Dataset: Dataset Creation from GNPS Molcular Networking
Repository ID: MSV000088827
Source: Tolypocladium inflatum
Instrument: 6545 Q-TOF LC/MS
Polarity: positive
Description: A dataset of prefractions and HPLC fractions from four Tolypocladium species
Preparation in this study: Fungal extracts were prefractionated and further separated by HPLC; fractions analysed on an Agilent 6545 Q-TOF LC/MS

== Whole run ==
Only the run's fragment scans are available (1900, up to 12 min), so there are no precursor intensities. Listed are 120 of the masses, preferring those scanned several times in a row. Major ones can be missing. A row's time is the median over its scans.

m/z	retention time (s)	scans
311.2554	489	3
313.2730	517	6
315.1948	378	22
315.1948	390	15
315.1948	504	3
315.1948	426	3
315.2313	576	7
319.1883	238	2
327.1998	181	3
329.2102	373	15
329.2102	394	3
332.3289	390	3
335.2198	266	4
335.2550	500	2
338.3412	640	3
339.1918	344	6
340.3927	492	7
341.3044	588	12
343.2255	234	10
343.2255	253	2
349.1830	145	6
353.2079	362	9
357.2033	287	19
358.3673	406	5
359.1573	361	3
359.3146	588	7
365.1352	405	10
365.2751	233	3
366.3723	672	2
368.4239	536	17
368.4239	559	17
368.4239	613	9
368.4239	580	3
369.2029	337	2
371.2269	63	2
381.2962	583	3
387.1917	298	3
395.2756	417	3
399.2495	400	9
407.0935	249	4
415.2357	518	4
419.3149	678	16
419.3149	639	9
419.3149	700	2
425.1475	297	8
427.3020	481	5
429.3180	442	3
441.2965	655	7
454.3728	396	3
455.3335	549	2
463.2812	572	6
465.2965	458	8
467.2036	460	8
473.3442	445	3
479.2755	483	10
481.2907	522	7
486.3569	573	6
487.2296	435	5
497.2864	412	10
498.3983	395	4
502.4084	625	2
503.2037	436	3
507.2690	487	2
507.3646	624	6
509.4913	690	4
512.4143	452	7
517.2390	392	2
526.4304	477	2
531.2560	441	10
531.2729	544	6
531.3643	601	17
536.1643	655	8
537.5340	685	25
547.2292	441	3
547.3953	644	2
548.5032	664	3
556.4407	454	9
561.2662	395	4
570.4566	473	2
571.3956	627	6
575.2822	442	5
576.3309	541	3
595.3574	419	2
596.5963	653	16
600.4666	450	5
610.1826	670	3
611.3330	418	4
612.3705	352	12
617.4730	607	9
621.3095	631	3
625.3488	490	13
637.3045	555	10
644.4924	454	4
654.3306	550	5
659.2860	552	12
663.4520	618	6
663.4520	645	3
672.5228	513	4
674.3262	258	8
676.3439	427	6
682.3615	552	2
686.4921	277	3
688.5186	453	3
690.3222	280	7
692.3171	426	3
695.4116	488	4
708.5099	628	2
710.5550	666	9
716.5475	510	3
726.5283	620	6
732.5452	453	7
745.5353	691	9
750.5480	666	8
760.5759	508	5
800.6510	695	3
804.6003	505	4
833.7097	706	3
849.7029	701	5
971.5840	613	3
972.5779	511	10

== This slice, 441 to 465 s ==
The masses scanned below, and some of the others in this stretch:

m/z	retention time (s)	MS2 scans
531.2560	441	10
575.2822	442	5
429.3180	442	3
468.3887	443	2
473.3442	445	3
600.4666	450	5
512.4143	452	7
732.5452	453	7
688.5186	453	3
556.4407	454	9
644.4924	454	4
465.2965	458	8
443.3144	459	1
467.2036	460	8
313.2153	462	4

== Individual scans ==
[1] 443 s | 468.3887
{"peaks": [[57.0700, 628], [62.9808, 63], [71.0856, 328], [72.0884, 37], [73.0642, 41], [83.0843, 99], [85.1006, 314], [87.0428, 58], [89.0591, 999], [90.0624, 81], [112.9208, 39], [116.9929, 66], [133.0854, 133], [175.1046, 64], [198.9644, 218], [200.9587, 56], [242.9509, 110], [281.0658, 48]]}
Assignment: Tentatively Hexaethylene glycol monododecyl ether, CCCCCCCCCCCCOCCOCCOCCOCCOCCOCCO or a related isomer (C24H50O7, [M+NH4]+). (p = 0.56). Class: Organooxygen compounds.
Peak assignments:
- 85.1006: C6H13+
- 73.0642: C4H9O+
- 71.0856: C5H11+
- 57.0700: C4H9+

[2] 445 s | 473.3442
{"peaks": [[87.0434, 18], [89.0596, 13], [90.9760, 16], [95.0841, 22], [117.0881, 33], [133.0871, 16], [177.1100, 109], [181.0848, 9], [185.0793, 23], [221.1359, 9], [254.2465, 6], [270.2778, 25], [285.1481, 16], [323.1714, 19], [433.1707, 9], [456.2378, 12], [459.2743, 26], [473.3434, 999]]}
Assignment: Comes out with scan 1, and together they fit one molecule, C24H50O7, as [M+NH4]+ there and [M+Na]+ here. That would make the ion C24H50NaO7+.

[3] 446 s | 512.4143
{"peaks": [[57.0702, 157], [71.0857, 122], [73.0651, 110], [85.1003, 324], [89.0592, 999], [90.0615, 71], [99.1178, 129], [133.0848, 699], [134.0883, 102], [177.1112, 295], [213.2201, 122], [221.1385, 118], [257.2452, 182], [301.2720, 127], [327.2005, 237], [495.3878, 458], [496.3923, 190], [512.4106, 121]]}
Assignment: Tentatively Dodecylheptaglycol, CCCCCCCCCCCCOCCOCCOCCOCCOCCOCCOCCO or a related isomer (C26H54O8, [M+NH4]+). (p = 0.59). Class: Organooxygen compounds.
Peak assignments:
- 512.4106: precursor
- 495.3878: C26H55O8+ (loss of NH3)
- 327.2005: C14H31O8+
- 221.1385: C10H21O5+
- 213.2201: C14H29O+
- 177.1112: C8H17O4+
- 133.0848: C6H13O3+
- 89.0592: C4H9O2+
- 85.1003: C6H13+
- 73.0651: C4H9O+
- 71.0857: C5H11+
- 57.0702: C4H9+

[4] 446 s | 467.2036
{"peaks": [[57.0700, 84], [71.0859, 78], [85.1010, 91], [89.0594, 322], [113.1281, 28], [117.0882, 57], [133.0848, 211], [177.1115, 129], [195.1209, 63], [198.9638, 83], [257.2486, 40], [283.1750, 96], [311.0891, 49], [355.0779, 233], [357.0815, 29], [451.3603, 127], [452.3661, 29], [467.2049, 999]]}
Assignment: Fragments with one fitting formula: 89.0594 C4H9O2+, 85.1010 C6H13+, 71.0859 C5H11+, 57.0700 C4H9+. Possible markers: 89.0594 (polyethylene glycol unit).

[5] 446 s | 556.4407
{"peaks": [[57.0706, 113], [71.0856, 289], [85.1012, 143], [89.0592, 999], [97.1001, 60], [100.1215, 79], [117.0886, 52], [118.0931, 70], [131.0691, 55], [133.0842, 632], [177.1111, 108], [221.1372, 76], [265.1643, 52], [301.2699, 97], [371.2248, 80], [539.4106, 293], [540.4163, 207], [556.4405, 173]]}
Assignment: Tentatively Octaethylene glycol monododecyl ether, CCCCCCCCCCCCOCCOCCOCCOCCOCCOCCOCCOCCO or a related isomer (C28H58O9, [M+NH4]+). (p = 0.54).
Peak assignments:
- 556.4405: precursor
- 371.2248: C16H35O9+
- 265.1643: C12H25O6+
- 221.1372: C10H21O5+
- 177.1111: C8H17O4+
- 131.0691: C6H11O3+
- 97.1001: C7H13+
- 89.0592: C4H9O2+
- 85.1012: C6H13+
- 71.0856: C5H11+
- 57.0706: C4H9+

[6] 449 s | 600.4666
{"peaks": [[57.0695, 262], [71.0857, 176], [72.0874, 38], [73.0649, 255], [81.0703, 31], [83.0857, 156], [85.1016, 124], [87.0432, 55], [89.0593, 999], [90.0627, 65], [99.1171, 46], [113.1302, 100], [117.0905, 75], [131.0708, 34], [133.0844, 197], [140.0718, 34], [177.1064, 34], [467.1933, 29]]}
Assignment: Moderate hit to Polidocanol, CCCCCCCCCCCCOCCOCCOCCOCCOCCOCCOCCOCCOCCO; C30H62O10 as [M+NH4]+. The formula is firmer than the structure. Branching and double-bond position are not determined by this spectrum.
Peak assignments:
- 131.0708: C6H11O3+
- 117.0905: C6H13O2+
- 99.1171: C7H15+
- 89.0593: C4H9O2+
- 87.0432: C4H7O2+
- 85.1016: C6H13+
- 83.0857: C6H11+
- 73.0649: C4H9O+
- 71.0857: C5H11+
- 57.0695: C4H9+

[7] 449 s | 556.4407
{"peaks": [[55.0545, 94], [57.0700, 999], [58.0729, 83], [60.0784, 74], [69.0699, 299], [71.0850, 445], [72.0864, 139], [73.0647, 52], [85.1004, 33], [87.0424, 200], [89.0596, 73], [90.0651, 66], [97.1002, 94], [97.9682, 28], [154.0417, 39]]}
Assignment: Tentatively Octaethylene glycol monododecyl ether, CCCCCCCCCCCCOCCOCCOCCOCCOCCOCCOCCOCCO or a related isomer (C28H58O9, [M+NH4]+). (p = 0.68).
Peak assignments:
- 97.1002: C7H13+
- 89.0596: C4H9O2+
- 73.0647: C4H9O+
- 71.0850: C5H11+
- 69.0699: C5H9+
- 57.0700: C4H9+
- 55.0545: C4H7+

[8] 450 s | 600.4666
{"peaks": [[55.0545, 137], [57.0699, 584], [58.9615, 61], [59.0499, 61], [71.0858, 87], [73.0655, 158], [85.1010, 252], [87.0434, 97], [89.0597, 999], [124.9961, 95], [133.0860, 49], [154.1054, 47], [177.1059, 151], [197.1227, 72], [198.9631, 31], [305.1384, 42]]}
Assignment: Formula C30H62O10, ion [M+NH4]+. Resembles Polidocanol (CCCCCCCCCCCCOCCOCCOCCOCCOCCOCCOCCOCCOCCO) but not peak for peak; possibly an isomer. Branching and double-bond position are not determined by this spectrum.
Peak assignments:
- 133.0860: C6H13O3+
- 89.0597: C4H9O2+
- 87.0434: C4H7O2+
- 85.1010: C6H13+
- 73.0655: C4H9O+
- 71.0858: C5H11+
- 59.0499: C3H7O+
- 57.0699: C4H9+
- 55.0545: C4H7+

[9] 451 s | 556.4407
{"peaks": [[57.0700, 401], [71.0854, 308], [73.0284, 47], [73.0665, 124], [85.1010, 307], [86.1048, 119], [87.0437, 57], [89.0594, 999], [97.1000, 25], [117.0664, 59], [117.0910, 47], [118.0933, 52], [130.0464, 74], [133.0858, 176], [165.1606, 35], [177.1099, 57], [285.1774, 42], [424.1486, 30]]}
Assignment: [M+NH4]+ of C28H58O9; probably Octaethylene glycol monododecyl ether, CCCCCCCCCCCCOCCOCCOCCOCCOCCOCCOCCOCCO or a near isomer. (p = 0.73). Class: Organooxygen compounds.
Peak assignments:
- 133.0858: C6H13O3+
- 117.0910: C6H13O2+
- 89.0594: C4H9O2+
- 87.0437: C4H7O2+
- 85.1010: C6H13+
- 73.0284: C3H5O2+
- 71.0854: C5H11+
- 57.0700: C4H9+

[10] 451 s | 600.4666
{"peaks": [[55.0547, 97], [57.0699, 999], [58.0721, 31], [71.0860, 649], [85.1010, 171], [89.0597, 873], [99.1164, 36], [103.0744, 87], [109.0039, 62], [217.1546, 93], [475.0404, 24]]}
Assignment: [M+NH4]+ of C30H62O10. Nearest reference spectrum Polidocanol, CCCCCCCCCCCCOCCOCCOCCOCCOCCOCCOCCOCCOCCO; the fit is partial, so an isomer is as likely. Chain, branch and double-bond positions are not determined.
Peak assignments:
- 89.0597: C4H9O2+
- 85.1010: C6H13+
- 71.0860: C5H11+
- 57.0699: C4H9+
- 55.0547: C4H7+

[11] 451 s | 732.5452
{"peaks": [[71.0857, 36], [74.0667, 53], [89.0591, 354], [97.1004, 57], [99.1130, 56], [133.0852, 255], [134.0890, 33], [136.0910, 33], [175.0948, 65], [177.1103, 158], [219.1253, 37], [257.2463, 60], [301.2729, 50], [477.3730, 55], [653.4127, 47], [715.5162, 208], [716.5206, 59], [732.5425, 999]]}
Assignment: C36H78NO13+; most likely C36H74O13 as [M+NH4]+. No structure assigned. A better scan would help confirm this. (p = 0.79).
Ranked candidates for C36H74O13 [M+NH4]+:
- CCCCCCCCCCCCOCCOCCOCCOCCOCCOCCOCCOCCOCCOCCOCCOCCO, p=0.32
- CCCCCCCOCCOCCOCCOCCOCCOCCOCCOCCOCCOCCOCCOCCOCCCCC, p=0.04
- CCCCCCCCOCCOCCOCCOCCOCCOCCOCCOCCOCCOCCOCCOCCOCCCC, p=0.03
- something else, p=0.61
Peak assignments:
- 732.5425: precursor
- 715.5162: C36H75O13+ (loss of NH3)
- 301.2729: C18H37O3+
- 257.2463: C16H33O2+
- 219.1253: C13H17NO2+•
- 133.0852: C6H13O3+
- 97.1004: C7H13+
- 89.0591: C4H9O2+
- 71.0857: C5H11+

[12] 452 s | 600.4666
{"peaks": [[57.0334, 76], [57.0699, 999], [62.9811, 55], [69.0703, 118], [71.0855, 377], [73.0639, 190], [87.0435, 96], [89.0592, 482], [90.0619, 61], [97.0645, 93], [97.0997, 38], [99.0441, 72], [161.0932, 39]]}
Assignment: [M+NH4]+ of C30H62O10. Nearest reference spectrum Polidocanol, C(COCCOCCOCCOCCOCCOCCOCCO)OCCOCCCCCCCCCCCC; the fit is partial, so an isomer is as likely. Branching and double-bond position are not determined by this spectrum.
Peak assignments:
- 89.0592: C4H9O2+
- 87.0435: C4H7O2+
- 73.0639: C4H9O+
- 71.0855: C5H11+
- 69.0703: C5H9+
- 57.0699: C4H9+

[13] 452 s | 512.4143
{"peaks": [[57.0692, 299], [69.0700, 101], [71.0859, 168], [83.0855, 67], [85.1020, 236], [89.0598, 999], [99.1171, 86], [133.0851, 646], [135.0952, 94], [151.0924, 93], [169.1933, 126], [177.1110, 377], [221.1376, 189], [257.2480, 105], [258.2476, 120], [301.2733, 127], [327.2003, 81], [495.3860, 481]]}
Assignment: Tentatively Dodecylheptaglycol, CCCCCCCCCCCCOCCOCCOCCOCCOCCOCCOCCO or a related isomer (C26H54O8, [M+NH4]+). (p = 0.60). Class: Organooxygen compounds.
Peak assignments:
- 495.3860: C26H55O8+ (loss of NH3)
- 327.2003: C14H31O8+
- 257.2480: C16H33O2+
- 221.1376: C10H21O5+
- 177.1110: C8H17O4+
- 133.0851: C6H13O3+
- 99.1171: C7H15+
- 89.0598: C4H9O2+
- 85.1020: C6H13+
- 83.0855: C6H11+
- 71.0859: C5H11+
- 69.0700: C5H9+
- 57.0692: C4H9+

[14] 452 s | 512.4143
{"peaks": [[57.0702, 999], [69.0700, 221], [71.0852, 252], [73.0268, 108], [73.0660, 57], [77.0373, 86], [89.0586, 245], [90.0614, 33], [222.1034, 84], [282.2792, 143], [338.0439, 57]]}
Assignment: C26H58NO8+; most likely C26H54O8 as [M+NH4]+. No structure assigned. (p = 0.91).
Ranked candidates for C26H54O8 [M+NH4]+:
- Dodecylheptaglycol, CCCCCCCCCCCCOCCOCCOCCOCCOCCOCCOCCO, p=0.53
- something else, p=0.47
Peak assignments:
- 89.0586: C4H9O2+
- 71.0852: C5H11+
- 69.0700: C5H9+
- 57.0702: C4H9+

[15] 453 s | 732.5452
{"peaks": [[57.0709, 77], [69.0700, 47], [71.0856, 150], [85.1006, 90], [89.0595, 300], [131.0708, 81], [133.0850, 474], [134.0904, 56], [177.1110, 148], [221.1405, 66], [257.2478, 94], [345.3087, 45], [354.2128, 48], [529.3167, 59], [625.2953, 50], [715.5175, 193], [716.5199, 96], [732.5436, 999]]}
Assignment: C36H78NO13+; most likely C36H74O13 as [M+NH4]+. No structure assigned. (p = 0.85).
Ranked candidates for C36H74O13 [M+NH4]+:
- CCCCCCCCCCCCOCCOCCOCCOCCOCCOCCOCCOCCOCCOCCOCCOCCO, p=0.45
- CCCCCCCOCCOCCOCCOCCOCCOCCOCCOCCOCCOCCOCCOCCOCCCCC, p=0.05
- CCCCCCCCOCCOCCOCCOCCOCCOCCOCCOCCOCCOCCOCCOCCOCCCC, p=0.04
- CCCCCCOCCOCCOCCOCCOCCOCCOCCOCCOCCOCCOCCOCCOCCCCCC, p=0.03
- something else, p=0.43
Peak assignments:
- 732.5436: precursor
- 715.5175: C36H75O13+ (loss of NH3)
- 354.2128: C15H32NO8+
- 257.2478: C16H33O2+
- 221.1405: C13H19NO2+•
- 177.1110: C8H17O4+
- 133.0850: C6H13O3+
- 131.0708: C6H11O3+
- 89.0595: C4H9O2+
- 85.1006: C6H13+
- 71.0856: C5H11+
- 69.0700: C5H9+

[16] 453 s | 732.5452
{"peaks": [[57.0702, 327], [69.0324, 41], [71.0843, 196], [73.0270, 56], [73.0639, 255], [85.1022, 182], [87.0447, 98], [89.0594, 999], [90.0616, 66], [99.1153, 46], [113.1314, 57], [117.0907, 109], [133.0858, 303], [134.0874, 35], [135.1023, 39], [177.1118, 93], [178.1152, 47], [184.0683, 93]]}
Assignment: Tentatively CCCCCCCCCCCCOCCOCCOCCOCCOCCOCCOCCOCCOCCOCCOCCOCCO or a related isomer (C36H74O13, [M+NH4]+). (p = 0.54).
Peak assignments:
- 177.1118: C8H17O4+
- 133.0858: C6H13O3+
- 117.0907: C6H13O2+
- 113.1314: C8H17+
- 89.0594: C4H9O2+
- 87.0447: C4H7O2+
- 73.0639: C4H9O+
- 69.0324: C4H5O+
- 57.0702: C4H9+

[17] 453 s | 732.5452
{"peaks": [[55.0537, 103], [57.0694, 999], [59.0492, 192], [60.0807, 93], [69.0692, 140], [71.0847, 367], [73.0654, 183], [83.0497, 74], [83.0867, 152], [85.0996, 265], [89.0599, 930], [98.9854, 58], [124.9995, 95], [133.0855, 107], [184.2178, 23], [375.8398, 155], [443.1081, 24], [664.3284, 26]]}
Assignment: C36H78NO13+; most likely C36H74O13 as [M+NH4]+. No structure assigned. (p = 0.77).
Peak assignments:
- 133.0855: C6H13O3+
- 89.0599: C4H9O2+
- 83.0497: C5H7O+
- 73.0654: C4H9O+
- 71.0847: C5H11+
- 69.0692: C5H9+
- 59.0492: C3H7O+
- 57.0694: C4H9+
- 55.0537: C4H7+

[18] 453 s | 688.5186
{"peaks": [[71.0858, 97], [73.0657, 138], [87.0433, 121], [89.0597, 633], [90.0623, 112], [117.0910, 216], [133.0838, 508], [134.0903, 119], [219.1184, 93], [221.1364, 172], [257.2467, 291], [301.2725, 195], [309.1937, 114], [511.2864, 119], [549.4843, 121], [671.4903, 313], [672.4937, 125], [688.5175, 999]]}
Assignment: Tentatively CCCCCCCCCCCCOCCOCCOCCOCCOCCOCCOCCOCCOCCOCCOCCO or a related isomer (C34H70O12, [M+NH4]+). (p = 0.51).
Ranked candidates for C34H70O12 [M+NH4]+:
- CCCCCCCCCCCCOCCOCCOCCOCCOCCOCCOCCOCCOCCOCCOCCO, p=0.38
- CCCCCCCOCCOCCOCCOCCOCCOCCOCCOCCOCCOCCOCCOCCCCC, p=0.09
- CCCCCCCCCOCCOCCOCCOCCOCCOCCOCCOCCOCCOCCOCCOCCC, p=0.03
- something else, p=0.50
Peak assignments:
- 688.5175: precursor
- 671.4903: C34H71O12+ (loss of NH3)
- 309.1937: C17H27NO4+•
- 301.2725: C18H37O3+
- 257.2467: C16H33O2+
- 117.0910: C6H13O2+
- 89.0597: C4H9O2+
- 87.0433: C4H7O2+
- 71.0858: C5H11+

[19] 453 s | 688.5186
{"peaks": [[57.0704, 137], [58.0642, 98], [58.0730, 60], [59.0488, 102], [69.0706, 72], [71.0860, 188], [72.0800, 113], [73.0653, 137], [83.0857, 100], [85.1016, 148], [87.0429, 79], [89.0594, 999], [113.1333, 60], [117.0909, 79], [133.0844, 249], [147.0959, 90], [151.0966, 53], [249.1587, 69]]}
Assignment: Tentatively CCCCCCCCCCCCOCCOCCOCCOCCOCCOCCOCCOCCOCCOCCOCCO or a related isomer (C34H70O12, [M+NH4]+). (p = 0.53). Class: Organooxygen compounds.
Peak assignments:
- 151.0966: C6H15O4+
- 117.0909: C6H13O2+
- 113.1333: C8H17+
- 89.0594: C4H9O2+
- 85.1016: C6H13+
- 83.0857: C6H11+
- 73.0653: C4H9O+
- 71.0860: C5H11+
- 69.0706: C5H9+
- 59.0488: C3H7O+
- 57.0704: C4H9+

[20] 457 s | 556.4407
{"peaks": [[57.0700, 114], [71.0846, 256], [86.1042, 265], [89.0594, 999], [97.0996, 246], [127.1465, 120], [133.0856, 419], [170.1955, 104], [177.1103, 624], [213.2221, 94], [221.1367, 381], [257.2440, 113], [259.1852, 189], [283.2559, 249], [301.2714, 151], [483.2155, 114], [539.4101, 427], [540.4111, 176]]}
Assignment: C28H62NO9+; most likely C28H58O9 as [M+NH4]+. No structure assigned. (p = 1.00). Class: Organooxygen compounds.
Ranked candidates for C28H58O9 [M+NH4]+:
- Octaethylene glycol monododecyl ether, CCCCCCCCCCCCOCCOCCOCCOCCOCCOCCOCCOCCO, p=0.50
- CCCCCCOCCOCCOCCOCCOCCOCCOCCOCCOCCCCCC, p=0.05
- CCCCCCCOCCOCCOCCOCCOCCOCCOCCOCCOCCCCC, p=0.04
- something else, p=0.41
Peak assignments:
- 301.2714: C18H37O3+
- 221.1367: C10H21O5+
- 213.2221: C14H29O+
- 133.0856: C6H13O3+
- 89.0594: C4H9O2+
- 71.0846: C5H11+
- 57.0700: C4H9+

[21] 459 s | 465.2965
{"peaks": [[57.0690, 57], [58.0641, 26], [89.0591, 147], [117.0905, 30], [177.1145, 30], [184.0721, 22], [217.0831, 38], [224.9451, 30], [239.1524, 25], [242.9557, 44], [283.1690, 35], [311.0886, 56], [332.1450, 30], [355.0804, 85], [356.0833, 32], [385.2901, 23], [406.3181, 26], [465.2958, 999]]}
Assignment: Tentative composition C28H42NaO4+. This ion alone may not settle the call.

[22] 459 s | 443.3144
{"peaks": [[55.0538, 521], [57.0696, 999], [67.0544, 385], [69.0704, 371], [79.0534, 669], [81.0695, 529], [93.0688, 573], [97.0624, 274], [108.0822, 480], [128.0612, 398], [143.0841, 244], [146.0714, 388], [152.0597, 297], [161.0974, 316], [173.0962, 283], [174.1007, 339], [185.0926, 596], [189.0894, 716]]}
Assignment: Tentative composition C28H43O4+. (p = 0.79).
Peak assignments:
- 173.0962: C12H13O+
- 128.0612: C10H8+•
- 93.0688: C7H9+
- 81.0695: C6H9+
- 79.0534: C6H7+
- 69.0704: C5H9+
- 67.0544: C5H7+
- 57.0696: C4H9+
- 55.0538: C4H7+

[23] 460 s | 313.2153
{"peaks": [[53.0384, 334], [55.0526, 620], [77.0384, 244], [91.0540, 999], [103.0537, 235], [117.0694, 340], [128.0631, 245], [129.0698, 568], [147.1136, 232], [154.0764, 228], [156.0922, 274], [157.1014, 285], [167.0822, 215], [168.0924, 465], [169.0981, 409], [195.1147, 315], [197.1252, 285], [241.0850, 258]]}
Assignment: Composition C21H29O2+; not identified further. (p = 0.96).
Peak assignments:
- 168.0924: C13H12+•
- 157.1014: C12H13+
- 156.0922: C12H12+•
- 129.0698: C10H9+
- 117.0694: C9H9+
- 103.0537: C8H7+
- 91.0540: C7H7+
- 77.0384: C6H5+
- 53.0384: C4H5+

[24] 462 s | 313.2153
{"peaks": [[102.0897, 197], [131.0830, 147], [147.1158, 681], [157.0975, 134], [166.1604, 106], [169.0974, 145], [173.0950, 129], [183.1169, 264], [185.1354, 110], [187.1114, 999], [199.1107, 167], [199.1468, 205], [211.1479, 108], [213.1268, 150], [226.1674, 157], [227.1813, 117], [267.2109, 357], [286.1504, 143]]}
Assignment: C21H29O2+; most likely C21H28O2 as [M+H]+. No structure assigned. (p = 0.70).
Peak assignments:
- 267.2109: C20H27+ (loss of CH2O2)
- 213.1268: C15H17O+
- 211.1479: C16H19+
- 199.1468: C15H19+
- 199.1107: C14H15O+
- 187.1114: C13H15O+
- 183.1169: C14H15+
- 173.0950: C12H13O+
- 147.1158: C11H15+

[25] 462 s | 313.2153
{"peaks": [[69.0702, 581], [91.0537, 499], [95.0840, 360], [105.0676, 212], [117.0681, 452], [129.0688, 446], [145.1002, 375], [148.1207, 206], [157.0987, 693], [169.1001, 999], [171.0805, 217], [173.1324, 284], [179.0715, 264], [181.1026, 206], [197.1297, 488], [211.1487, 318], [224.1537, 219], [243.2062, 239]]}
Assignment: Composition C21H29O2+; not identified further.

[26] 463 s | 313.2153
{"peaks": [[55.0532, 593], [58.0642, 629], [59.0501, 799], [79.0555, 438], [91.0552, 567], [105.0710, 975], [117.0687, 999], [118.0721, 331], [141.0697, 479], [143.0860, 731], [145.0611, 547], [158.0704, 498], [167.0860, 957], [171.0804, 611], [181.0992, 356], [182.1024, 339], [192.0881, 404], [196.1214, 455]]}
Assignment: Composition C21H29O2+; not identified further.

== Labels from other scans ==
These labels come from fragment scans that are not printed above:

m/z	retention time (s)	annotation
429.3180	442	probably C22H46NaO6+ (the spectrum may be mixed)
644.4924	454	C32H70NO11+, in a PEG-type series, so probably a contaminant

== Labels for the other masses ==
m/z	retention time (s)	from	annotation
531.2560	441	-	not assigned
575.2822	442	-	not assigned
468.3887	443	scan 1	tentatively Hexaethylene glycol monododecyl ether or an isomer, C24H50O7 [M+NH4]+, usually a lab contaminant
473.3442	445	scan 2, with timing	probably [M+Na]+ of the molecule that gives 468.3887 (tentatively Hexaethylene glycol monododecyl ether or an isomer), usually a lab contaminant
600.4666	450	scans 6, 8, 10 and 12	tentatively Polidocanol or an isomer, C30H62O10 [M+NH4]+, usually a lab contaminant
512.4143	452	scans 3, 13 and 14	tentatively Dodecylheptaglycol or an isomer, C26H54O8 [M+NH4]+, usually a lab contaminant
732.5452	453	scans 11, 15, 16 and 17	tentatively CCCCCCCCCCCCOCCOCCOCCOCCOCCOCCOCCOCCOCCOCCOCCOCCO or an isomer, C36H74O13 [M+NH4]+, usually a lab contaminant
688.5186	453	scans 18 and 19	tentatively CCCCCCCCCCCCOCCOCCOCCOCCOCCOCCOCCOCCOCCOCCOCCO or an isomer, C34H70O12 [M+NH4]+, usually a lab contaminant
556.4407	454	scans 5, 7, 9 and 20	likely Octaethylene glycol monododecyl ether or an isomer, C28H58O9 [M+NH4]+, usually a lab contaminant
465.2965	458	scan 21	tentatively C28H42NaO4+
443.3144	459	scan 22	tentatively C28H43O4+
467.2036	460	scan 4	not assigned
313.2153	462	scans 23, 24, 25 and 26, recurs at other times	probably C21H28O2 [M+H]+ (perhaps background, or a peak's tail)

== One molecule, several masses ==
- At 443 s, 2 masses probably come from one molecule, tentatively Hexaethylene glycol monododecyl ether or an isomer (C24H50O7), usually a lab contaminant: 468.3887 [M+NH4]+ and 473.3442 [M+Na]+.